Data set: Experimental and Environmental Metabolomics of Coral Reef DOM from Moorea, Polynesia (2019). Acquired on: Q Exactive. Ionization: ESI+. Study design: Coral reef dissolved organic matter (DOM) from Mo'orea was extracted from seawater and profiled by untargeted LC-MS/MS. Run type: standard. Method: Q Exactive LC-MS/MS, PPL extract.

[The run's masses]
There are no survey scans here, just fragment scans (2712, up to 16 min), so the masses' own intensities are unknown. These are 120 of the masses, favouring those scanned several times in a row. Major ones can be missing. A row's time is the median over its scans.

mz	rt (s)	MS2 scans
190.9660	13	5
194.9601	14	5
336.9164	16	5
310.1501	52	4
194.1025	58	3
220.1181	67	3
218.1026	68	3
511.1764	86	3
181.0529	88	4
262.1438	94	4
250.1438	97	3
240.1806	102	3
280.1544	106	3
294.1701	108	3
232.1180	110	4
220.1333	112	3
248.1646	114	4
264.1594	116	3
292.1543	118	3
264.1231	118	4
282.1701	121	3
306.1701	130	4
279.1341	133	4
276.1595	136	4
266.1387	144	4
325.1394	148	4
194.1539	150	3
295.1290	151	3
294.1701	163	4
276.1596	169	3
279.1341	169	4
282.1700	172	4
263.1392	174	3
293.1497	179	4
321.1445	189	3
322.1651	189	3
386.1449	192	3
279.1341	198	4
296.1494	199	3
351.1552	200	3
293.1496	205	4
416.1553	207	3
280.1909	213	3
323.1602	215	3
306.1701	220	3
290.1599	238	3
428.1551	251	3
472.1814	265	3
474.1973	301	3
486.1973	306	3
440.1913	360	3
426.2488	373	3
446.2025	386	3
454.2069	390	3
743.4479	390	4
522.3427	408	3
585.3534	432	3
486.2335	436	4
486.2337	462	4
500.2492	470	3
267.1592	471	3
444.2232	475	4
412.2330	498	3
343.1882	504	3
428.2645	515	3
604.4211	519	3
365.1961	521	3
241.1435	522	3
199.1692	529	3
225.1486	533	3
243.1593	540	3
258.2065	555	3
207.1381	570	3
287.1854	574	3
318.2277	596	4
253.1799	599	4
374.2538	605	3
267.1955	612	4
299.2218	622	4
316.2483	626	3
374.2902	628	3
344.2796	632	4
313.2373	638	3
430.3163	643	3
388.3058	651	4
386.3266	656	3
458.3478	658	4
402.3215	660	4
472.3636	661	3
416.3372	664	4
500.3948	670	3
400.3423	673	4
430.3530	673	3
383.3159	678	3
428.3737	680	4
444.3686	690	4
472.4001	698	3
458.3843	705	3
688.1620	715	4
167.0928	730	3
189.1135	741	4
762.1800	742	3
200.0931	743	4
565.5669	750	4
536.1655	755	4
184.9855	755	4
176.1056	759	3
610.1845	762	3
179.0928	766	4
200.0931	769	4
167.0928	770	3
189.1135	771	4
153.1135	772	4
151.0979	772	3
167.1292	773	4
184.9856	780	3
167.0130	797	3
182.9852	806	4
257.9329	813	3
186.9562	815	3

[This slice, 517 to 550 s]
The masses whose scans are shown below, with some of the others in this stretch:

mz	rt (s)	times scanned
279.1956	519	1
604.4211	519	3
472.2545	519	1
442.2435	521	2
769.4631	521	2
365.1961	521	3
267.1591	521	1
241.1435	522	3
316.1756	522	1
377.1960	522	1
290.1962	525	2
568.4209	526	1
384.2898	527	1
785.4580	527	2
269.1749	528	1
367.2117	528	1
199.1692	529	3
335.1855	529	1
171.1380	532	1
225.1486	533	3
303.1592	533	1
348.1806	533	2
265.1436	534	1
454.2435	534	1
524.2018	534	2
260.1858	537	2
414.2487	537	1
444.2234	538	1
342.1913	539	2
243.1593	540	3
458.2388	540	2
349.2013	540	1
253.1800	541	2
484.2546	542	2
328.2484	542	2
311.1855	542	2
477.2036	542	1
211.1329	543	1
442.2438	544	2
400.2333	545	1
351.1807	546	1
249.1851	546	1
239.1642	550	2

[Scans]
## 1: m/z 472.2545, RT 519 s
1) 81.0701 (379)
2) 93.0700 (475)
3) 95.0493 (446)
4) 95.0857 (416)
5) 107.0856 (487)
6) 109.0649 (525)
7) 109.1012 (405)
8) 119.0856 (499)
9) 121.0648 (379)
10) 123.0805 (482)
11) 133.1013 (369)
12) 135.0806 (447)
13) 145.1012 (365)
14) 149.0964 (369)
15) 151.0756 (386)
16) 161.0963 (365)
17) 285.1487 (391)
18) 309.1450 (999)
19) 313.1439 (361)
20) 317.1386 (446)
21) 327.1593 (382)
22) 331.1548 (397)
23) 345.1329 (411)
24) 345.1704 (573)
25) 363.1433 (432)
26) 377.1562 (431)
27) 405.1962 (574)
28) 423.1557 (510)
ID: The ion is C23H38NO9+. This ion alone may not settle the call.
Assigned peaks: 345.1704 C20H25O5+; 327.1593 C20H23O4+; 161.0963 C11H13O+; 151.0756 C9H11O2+; 149.0964 C10H13O+; 145.1012 C11H13+; 135.0806 C9H11O+; 133.1013 C10H13+; 123.0805 C8H11O+; 121.0648 C8H9O+; 119.0856 C9H11+; 109.1012 C8H13+; 109.0649 C7H9O+; 107.0856 C8H11+; 95.0857 C7H11+; 95.0493 C6H7O+; 93.0700 C7H9+; 81.0701 C6H9+

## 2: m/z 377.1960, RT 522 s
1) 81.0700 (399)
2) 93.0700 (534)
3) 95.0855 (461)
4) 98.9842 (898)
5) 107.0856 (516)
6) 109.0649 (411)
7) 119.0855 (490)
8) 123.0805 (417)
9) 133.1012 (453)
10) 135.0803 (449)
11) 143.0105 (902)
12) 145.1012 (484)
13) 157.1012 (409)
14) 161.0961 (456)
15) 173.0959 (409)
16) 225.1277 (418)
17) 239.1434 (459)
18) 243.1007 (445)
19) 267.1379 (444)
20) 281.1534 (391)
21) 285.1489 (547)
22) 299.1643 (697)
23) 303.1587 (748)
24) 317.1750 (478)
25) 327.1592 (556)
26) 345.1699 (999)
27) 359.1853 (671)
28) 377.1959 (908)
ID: Ion C21H29O6+, likely [M+H]+ of C21H28O6; structure open.
Assigned peaks: 377.1959 precursor; 359.1853 C21H27O5+; 345.1699 C20H25O5+; 327.1592 C20H23O4+; 317.1750 C19H25O4+; 303.1587 C18H23O4+; 299.1643 C19H23O3+; 285.1489 C18H21O3+; 281.1534 C19H21O2+; 267.1379 C18H19O2+; 239.1434 C17H19O+; 225.1277 C16H17O+; 173.0959 C12H13O+; 161.0961 C11H13O+; 157.1012 C12H13+; 145.1012 C11H13+; 135.0803 C9H11O+; 133.1012 C10H13+; 123.0805 C8H11O+; 119.0855 C9H11+; 109.0649 C7H9O+; 107.0856 C8H11+; 95.0855 C7H11+; 93.0700 C7H9+; 81.0700 C6H9+

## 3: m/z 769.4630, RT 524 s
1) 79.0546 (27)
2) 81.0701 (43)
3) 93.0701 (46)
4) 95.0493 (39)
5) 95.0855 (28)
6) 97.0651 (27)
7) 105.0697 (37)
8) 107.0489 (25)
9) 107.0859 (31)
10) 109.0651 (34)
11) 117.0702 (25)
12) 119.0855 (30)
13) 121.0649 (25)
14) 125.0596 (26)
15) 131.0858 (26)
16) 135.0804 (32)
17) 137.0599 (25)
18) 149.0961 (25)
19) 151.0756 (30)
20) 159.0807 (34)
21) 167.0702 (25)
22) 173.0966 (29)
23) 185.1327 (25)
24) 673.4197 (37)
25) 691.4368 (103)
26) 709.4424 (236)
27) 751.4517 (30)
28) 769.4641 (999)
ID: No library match. No confident formula. Losses from the precursor: H2O to 751.4517, C2H4O2 to 709.4424. Small ions: 151.0756 C9H11O2+, 149.0961 C10H13O+, 137.0599 C8H9O2+, 135.0804 C9H11O+, 131.0858 C10H11+, 125.0596 C7H9O2+, 121.0649 C8H9O+, 119.0855 C9H11+, 117.0702 C9H9+, 109.0651 C7H9O+, 107.0859 C8H11+, 107.0489 C7H7O+, 105.0697 C8H9+, 97.0651 C6H9O+, 95.0855 C7H11+, 95.0493 C6H7O+, 93.0701 C7H9+, 81.0701 C6H9+, 79.0546 C6H7+.

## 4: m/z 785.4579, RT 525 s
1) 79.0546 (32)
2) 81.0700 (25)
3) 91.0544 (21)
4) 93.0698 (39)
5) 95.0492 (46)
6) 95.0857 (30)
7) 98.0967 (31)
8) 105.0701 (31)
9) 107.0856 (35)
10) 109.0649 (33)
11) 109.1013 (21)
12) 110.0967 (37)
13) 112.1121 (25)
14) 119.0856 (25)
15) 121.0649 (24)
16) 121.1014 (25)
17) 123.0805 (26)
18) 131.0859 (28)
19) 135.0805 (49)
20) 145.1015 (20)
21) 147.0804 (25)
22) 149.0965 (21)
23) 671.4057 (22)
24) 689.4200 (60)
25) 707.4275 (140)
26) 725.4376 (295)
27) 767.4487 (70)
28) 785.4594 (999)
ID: Best ion formula, uncertain: C43H65N2O11+.
Assigned peaks: 785.4594 precursor; 767.4487 C43H63N2O10+; 725.4376 C41H61N2O9+; 707.4275 C41H59N2O8+; 671.4057 C41H55N2O6+; 149.0965 C10H13O+; 147.0804 C10H11O+; 145.1015 C11H13+; 135.0805 C9H11O+; 131.0859 C10H11+; 123.0805 C8H11O+; 121.1014 C9H13+; 121.0649 C8H9O+; 119.0856 C9H11+; 112.1121 C7H14N+; 110.0967 C7H12N+; 109.1013 C8H13+; 109.0649 C7H9O+; 107.0856 C8H11+; 105.0701 C8H9+; 98.0967 C6H12N+; 95.0857 C7H11+; 95.0492 C6H7O+; 93.0698 C7H9+; 91.0544 C7H7+; 81.0700 C6H9+; 79.0546 C6H7+

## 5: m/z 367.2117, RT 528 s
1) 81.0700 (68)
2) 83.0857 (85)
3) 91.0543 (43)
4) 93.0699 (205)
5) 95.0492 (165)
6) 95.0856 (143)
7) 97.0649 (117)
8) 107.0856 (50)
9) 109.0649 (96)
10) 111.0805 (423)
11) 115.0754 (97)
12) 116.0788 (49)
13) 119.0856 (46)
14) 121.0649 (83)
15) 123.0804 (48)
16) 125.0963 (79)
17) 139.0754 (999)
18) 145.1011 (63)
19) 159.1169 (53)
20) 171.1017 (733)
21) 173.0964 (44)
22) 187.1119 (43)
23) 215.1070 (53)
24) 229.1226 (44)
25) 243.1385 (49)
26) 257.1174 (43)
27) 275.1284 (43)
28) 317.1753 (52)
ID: Ion C20H31O6+, likely [M+H]+ of C20H30O6; structure open.
Assigned peaks: 317.1753 C19H25O4+; 187.1119 C13H15O+; 173.0964 C12H13O+; 171.1017 C9H15O3+; 159.1169 C12H15+; 145.1011 C11H13+; 139.0754 C8H11O2+; 125.0963 C8H13O+; 123.0804 C8H11O+; 121.0649 C8H9O+; 119.0856 C9H11+; 115.0754 C6H11O2+; 111.0805 C7H11O+; 109.0649 C7H9O+; 107.0856 C8H11+; 97.0649 C6H9O+; 95.0856 C7H11+; 95.0492 C6H7O+; 93.0699 C7H9+; 91.0543 C7H7+; 83.0857 C6H11+; 81.0700 C6H9+

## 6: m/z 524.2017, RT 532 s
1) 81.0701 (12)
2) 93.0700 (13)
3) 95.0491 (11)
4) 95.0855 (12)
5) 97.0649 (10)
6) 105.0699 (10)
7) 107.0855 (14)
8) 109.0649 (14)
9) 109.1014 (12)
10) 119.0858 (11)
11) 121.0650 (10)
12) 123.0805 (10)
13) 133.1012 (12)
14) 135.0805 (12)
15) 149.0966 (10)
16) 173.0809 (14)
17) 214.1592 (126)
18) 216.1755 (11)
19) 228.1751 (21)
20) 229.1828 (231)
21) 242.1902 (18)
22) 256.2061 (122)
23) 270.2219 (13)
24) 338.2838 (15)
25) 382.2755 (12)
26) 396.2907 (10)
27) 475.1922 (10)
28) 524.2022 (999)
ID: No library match. No confident formula. Small ions: 173.0809 C8H13O4+, 135.0805 C9H11O+, 109.1014 C8H13+, 109.0649 C7H9O+, 107.0855 C8H11+, 95.0855 C7H11+, 93.0700 C7H9+, 81.0701 C6H9+.

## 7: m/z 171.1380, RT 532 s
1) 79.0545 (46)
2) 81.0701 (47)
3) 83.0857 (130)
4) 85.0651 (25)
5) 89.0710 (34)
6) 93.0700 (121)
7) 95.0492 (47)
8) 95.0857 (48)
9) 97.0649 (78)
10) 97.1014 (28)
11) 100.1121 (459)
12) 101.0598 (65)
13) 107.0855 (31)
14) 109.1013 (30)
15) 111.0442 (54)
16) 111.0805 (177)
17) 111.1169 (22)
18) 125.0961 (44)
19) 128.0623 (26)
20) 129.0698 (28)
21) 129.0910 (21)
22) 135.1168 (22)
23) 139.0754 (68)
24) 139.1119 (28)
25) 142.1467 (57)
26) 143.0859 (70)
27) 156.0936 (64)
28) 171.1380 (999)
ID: Ion C10H19O2+, likely [M+H]+ of C10H18O2; structure open.

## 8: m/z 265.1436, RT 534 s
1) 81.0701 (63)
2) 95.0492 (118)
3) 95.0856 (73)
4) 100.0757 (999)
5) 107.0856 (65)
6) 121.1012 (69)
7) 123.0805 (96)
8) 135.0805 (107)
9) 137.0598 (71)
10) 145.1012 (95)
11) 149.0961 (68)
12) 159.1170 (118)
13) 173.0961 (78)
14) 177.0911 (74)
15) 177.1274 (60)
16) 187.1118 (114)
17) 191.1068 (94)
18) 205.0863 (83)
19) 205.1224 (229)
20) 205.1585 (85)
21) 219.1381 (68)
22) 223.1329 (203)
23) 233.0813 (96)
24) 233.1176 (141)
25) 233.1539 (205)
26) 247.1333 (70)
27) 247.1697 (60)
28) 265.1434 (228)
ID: The ion is C15H21O4+.

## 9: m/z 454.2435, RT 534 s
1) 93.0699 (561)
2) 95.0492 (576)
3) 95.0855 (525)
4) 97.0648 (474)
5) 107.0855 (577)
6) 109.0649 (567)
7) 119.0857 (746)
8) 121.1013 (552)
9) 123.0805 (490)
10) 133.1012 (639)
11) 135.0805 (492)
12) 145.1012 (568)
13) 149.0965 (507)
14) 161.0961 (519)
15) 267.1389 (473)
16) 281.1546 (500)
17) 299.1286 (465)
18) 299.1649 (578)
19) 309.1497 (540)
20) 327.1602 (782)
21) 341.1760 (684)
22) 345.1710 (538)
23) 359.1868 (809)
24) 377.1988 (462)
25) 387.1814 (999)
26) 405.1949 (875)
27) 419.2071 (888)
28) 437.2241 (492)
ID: Ion C23H36NO8+, likely [M+NH4]+ of C23H32O8; structure open. This scan alone may not settle the call.
Assigned peaks: 419.2071 C23H31O7+; 387.1814 C22H27O6+; 341.1760 C21H25O4+; 327.1602 C20H23O4+; 309.1497 C20H21O3+; 161.0961 C11H13O+; 149.0965 C10H13O+; 145.1012 C11H13+; 135.0805 C9H11O+; 133.1012 C10H13+; 123.0805 C8H11O+; 121.1013 C9H13+; 119.0857 C9H11+; 109.0649 C7H9O+; 107.0855 C8H11+; 97.0648 C6H9O+; 95.0855 C7H11+; 95.0492 C6H7O+; 93.0699 C7H9+

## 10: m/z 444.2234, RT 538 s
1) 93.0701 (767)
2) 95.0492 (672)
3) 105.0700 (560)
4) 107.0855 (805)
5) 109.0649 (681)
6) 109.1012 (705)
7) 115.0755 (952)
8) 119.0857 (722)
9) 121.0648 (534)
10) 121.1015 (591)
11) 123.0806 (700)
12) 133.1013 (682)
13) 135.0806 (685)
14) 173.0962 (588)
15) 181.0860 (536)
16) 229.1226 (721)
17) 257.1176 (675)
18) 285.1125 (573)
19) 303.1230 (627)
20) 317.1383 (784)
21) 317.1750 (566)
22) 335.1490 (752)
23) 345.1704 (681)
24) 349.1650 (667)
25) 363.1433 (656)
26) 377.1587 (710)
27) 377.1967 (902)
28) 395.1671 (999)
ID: Best ion formula, uncertain: C21H34NO9+. This ion alone may not settle the call.
Assigned peaks: 377.1587 C20H25O7+; 363.1433 C19H23O7+; 349.1650 C19H25O6+; 345.1704 C20H25O5+; 335.1490 C18H23O6+; 317.1750 C19H25O4+; 317.1383 C18H21O5+; 229.1226 C15H17O2+; 181.0860 C10H13O3+; 173.0962 C12H13O+; 135.0806 C9H11O+; 133.1013 C10H13+; 123.0806 C8H11O+; 121.1015 C9H13+; 121.0648 C8H9O+; 119.0857 C9H11+; 115.0755 C6H11O2+; 109.1012 C8H13+; 109.0649 C7H9O+; 107.0855 C8H11+; 105.0700 C8H9+; 95.0492 C6H7O+; 93.0701 C7H9+

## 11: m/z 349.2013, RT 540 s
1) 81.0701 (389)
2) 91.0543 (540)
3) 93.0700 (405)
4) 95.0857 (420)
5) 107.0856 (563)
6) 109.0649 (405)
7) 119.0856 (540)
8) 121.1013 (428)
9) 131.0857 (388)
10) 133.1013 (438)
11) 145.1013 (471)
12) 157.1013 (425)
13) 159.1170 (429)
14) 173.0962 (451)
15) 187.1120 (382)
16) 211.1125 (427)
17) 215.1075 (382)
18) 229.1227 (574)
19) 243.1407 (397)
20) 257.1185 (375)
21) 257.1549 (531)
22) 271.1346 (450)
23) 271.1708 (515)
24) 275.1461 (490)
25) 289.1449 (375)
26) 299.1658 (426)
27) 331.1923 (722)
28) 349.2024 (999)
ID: Ion C20H29O5+, likely [M+H]+ of C20H28O5; structure open.
Assigned peaks: 349.2024 precursor; 229.1227 C15H17O2+; 215.1075 C14H15O2+; 187.1120 C13H15O+; 173.0962 C12H13O+; 159.1170 C12H15+; 157.1013 C12H13+; 145.1013 C11H13+; 133.1013 C10H13+; 131.0857 C10H11+; 121.1013 C9H13+; 119.0856 C9H11+; 109.0649 C7H9O+; 107.0856 C8H11+; 95.0857 C7H11+; 93.0700 C7H9+; 91.0543 C7H7+; 81.0701 C6H9+

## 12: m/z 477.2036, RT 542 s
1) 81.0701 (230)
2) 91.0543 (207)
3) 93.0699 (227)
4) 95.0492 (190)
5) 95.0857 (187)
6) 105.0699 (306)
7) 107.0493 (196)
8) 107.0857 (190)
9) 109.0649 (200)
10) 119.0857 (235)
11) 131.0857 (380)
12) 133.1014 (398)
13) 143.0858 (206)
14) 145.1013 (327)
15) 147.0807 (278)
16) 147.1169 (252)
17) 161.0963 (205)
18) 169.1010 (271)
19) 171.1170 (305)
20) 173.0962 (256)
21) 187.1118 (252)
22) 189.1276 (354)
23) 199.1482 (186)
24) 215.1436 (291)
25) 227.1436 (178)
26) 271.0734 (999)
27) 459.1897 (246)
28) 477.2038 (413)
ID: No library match. Candidate ion formulas, none certain: C25H34O7P+ 0.79. If right, neutral C25H33O7P, [M+H]+. If C25H34O7P+: assigned product ions: 271.0734 C12H16O5P+, 227.1436 C16H19O+, 215.1436 C15H19O+, 199.1482 C15H19+, 189.1276 C13H17O+, 187.1118 C13H15O+, 173.0962 C12H13O+, 171.1170 C13H15+, 169.1010 C13H13+, 161.0963 C11H13O+, 147.1169 C11H15+, 147.0807 C10H11O+, 145.1013 C11H13+, 143.0858 C11H11+, 133.1014 C10H13+, 131.0857 C10H11+, 119.0857 C9H11+, 109.0649 C7H9O+, 107.0857 C8H11+, 107.0493 C7H7O+, 105.0699 C8H9+, 95.0857 C7H11+, 95.0492 C6H7O+, 93.0699 C7H9+, 91.0543 C7H7+, 81.0701 C6H9+.

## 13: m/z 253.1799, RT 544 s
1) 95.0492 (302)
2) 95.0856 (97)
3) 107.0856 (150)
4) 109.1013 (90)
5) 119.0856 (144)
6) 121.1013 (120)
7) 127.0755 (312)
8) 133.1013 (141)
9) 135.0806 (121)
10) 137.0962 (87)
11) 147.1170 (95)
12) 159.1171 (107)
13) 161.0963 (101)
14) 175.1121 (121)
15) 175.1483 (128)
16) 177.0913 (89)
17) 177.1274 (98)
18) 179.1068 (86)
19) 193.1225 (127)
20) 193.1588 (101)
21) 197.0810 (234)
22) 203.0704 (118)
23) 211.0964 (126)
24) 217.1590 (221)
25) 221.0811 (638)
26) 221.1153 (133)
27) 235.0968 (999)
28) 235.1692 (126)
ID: Ion C15H25O3+, likely [M+H]+ of C15H24O3; structure open. Much of the strong signal is not assigned to this ion.

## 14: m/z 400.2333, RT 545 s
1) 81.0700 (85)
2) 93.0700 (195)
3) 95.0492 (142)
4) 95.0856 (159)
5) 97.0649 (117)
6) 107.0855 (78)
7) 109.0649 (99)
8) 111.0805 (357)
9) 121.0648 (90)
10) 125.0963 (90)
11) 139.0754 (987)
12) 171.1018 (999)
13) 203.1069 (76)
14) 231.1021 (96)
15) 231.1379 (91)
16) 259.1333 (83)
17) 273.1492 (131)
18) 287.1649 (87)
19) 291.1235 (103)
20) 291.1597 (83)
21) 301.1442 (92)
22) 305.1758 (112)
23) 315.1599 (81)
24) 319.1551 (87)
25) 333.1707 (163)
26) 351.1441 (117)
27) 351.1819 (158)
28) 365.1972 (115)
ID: Ion C20H34NO7+, likely [M+NH4]+ of C20H30O7; structure open.
Assigned peaks: 333.1707 C19H25O5+; 319.1551 C18H23O5+; 315.1599 C19H23O4+; 305.1758 C18H25O4+; 301.1442 C18H21O4+; 291.1597 C17H23O4+; 287.1649 C18H23O3+; 273.1492 C17H21O3+; 203.1069 C13H15O2+; 171.1018 C9H15O3+; 139.0754 C8H11O2+; 125.0963 C8H13O+; 121.0648 C8H9O+; 111.0805 C7H11O+; 109.0649 C7H9O+; 107.0855 C8H11+; 97.0649 C6H9O+; 95.0856 C7H11+; 95.0492 C6H7O+; 93.0700 C7H9+; 81.0700 C6H9+

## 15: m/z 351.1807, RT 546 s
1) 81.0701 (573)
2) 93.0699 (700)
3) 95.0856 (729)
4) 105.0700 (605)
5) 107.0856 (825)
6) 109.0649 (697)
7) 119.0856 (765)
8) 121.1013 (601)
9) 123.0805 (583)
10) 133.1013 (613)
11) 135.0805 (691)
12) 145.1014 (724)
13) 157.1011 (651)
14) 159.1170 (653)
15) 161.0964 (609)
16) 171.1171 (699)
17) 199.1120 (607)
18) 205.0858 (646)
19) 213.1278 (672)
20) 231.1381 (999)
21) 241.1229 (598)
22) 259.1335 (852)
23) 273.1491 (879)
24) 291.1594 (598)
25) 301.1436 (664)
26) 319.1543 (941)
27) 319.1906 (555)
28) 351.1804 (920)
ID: Best ion formula, uncertain: C19H27O6+. This ion alone may not settle the call.
Assigned peaks: 351.1804 precursor; 319.1543 C18H23O5+; 301.1436 C18H21O4+; 291.1594 C17H23O4+; 273.1491 C17H21O3+; 259.1335 C16H19O3+; 241.1229 C16H17O2+; 231.1381 C15H19O2+; 213.1278 C15H17O+; 205.0858 C12H13O3+; 199.1120 C14H15O+; 171.1171 C13H15+; 161.0964 C11H13O+; 159.1170 C12H15+; 157.1011 C12H13+; 145.1014 C11H13+; 135.0805 C9H11O+; 133.1013 C10H13+; 123.0805 C8H11O+; 121.1013 C9H13+; 119.0856 C9H11+; 109.0649 C7H9O+; 107.0856 C8H11+; 105.0700 C8H9+; 95.0856 C7H11+; 93.0699 C7H9+; 81.0701 C6H9+

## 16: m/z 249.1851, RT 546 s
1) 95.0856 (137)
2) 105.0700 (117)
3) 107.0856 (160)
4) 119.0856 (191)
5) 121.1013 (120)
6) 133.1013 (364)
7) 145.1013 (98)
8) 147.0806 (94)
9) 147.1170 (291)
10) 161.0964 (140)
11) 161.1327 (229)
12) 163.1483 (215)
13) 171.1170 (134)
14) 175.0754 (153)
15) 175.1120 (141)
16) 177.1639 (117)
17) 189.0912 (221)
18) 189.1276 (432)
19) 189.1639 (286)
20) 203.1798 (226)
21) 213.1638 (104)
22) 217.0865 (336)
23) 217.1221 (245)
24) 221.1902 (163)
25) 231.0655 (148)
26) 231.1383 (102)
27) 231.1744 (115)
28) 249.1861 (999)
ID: The ion is C16H25O2+.
Assigned peaks: 249.1861 precursor; 231.1744 C16H23O+; 221.1902 C15H25O+; 213.1638 C16H21+; 203.1798 C15H23+; 189.1639 C14H21+; 189.1276 C13H17O+; 177.1639 C13H21+; 175.1120 C12H15O+; 171.1170 C13H15+; 163.1483 C12H19+; 161.1327 C12H17+; 161.0964 C11H13O+; 147.1170 C11H15+; 147.0806 C10H11O+; 145.1013 C11H13+; 133.1013 C10H13+; 121.1013 C9H13+; 119.0856 C9H11+; 107.0856 C8H11+; 105.0700 C8H9+; 95.0856 C7H11+

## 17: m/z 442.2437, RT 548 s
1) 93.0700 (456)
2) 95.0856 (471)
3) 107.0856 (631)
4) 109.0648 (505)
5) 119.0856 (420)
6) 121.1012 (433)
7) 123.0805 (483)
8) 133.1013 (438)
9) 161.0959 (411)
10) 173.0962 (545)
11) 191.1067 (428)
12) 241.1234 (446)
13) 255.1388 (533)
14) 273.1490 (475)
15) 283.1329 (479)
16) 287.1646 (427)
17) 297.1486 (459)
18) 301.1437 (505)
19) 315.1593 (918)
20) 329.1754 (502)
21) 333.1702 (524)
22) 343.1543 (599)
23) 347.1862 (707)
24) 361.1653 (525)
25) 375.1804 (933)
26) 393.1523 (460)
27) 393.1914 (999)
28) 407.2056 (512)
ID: Ion C22H36NO8+, likely [M+NH4]+ of C22H32O8; structure open.
Assigned peaks: 407.2056 C22H31O7+; 393.1914 C21H29O7+; 375.1804 C21H27O6+; 361.1653 C20H25O6+; 347.1862 C20H27O5+; 343.1543 C20H23O5+; 333.1702 C19H25O5+; 329.1754 C20H25O4+; 315.1593 C19H23O4+; 297.1486 C19H21O3+; 241.1234 C16H17O2+; 191.1067 C12H15O2+; 173.0962 C12H13O+; 161.0959 C11H13O+; 133.1013 C10H13+; 123.0805 C8H11O+; 121.1012 C9H13+; 119.0856 C9H11+; 109.0648 C7H9O+; 107.0856 C8H11+; 95.0856 C7H11+; 93.0700 C7H9+

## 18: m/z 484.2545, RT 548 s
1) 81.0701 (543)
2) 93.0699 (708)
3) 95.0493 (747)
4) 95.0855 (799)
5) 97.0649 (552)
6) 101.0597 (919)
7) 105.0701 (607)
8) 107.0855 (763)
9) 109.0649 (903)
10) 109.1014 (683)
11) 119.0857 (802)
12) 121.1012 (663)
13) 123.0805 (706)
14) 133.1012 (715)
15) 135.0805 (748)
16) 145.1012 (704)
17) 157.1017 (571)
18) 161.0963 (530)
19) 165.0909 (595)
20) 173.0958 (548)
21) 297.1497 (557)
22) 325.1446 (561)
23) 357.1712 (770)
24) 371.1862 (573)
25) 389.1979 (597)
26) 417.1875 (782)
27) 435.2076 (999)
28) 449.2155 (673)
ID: Ion C24H38NO9+, likely [M+NH4]+ of C24H34O9; structure open.
Assigned peaks: 371.1862 C22H27O5+; 173.0958 C12H13O+; 165.0909 C10H13O2+; 161.0963 C11H13O+; 157.1017 C12H13+; 145.1012 C11H13+; 135.0805 C9H11O+; 133.1012 C10H13+; 123.0805 C8H11O+; 121.1012 C9H13+; 119.0857 C9H11+; 109.1014 C8H13+; 109.0649 C7H9O+; 107.0855 C8H11+; 105.0701 C8H9+; 101.0597 C5H9O2+; 97.0649 C6H9O+; 95.0855 C7H11+; 95.0493 C6H7O+; 93.0699 C7H9+; 81.0701 C6H9+

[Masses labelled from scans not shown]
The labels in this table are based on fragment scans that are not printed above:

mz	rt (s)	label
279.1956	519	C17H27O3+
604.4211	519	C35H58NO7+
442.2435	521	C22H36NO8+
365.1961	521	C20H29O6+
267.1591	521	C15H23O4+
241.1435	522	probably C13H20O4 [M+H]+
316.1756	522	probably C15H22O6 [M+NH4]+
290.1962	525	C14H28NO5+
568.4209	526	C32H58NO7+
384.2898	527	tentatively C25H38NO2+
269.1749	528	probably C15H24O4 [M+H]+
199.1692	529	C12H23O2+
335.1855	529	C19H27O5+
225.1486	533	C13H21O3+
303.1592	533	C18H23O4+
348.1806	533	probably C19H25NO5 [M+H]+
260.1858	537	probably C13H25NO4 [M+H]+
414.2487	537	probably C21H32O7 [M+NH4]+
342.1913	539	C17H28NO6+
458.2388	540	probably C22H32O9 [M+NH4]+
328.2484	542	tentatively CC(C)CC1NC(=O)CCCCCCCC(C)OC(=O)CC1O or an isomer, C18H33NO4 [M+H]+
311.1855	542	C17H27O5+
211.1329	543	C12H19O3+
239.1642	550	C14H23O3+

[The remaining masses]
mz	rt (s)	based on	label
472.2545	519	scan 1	probably C23H38NO9+
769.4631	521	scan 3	unlabelled
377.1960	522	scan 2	probably C21H28O6 [M+H]+
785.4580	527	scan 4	tentatively C43H65N2O11+
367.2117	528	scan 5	probably C20H30O6 [M+H]+
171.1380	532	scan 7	probably C10H18O2 [M+H]+
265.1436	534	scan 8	probably C15H21O4+
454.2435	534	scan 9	probably C23H32O8 [M+NH4]+
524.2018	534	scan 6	unlabelled
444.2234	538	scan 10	tentatively C21H34NO9+
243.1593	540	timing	probably [M+H-NH3]+ of the molecule that gives 260.1858 (C13H25NO4)
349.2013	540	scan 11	probably C20H28O5 [M+H]+
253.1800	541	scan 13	probably C15H24O3 [M+H]+ (the spectrum may be mixed)
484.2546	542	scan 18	probably C24H34O9 [M+NH4]+
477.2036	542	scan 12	unlabelled
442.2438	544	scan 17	probably C22H32O8 [M+NH4]+
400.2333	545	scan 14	probably C20H30O7 [M+NH4]+
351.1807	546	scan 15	tentatively C19H27O6+
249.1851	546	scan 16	C16H25O2+

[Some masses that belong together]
- At 537 s, 2 masses probably come from one molecule, C13H25NO4: 260.1858 [M+H]+ and 243.1593 [M+H-NH3]+.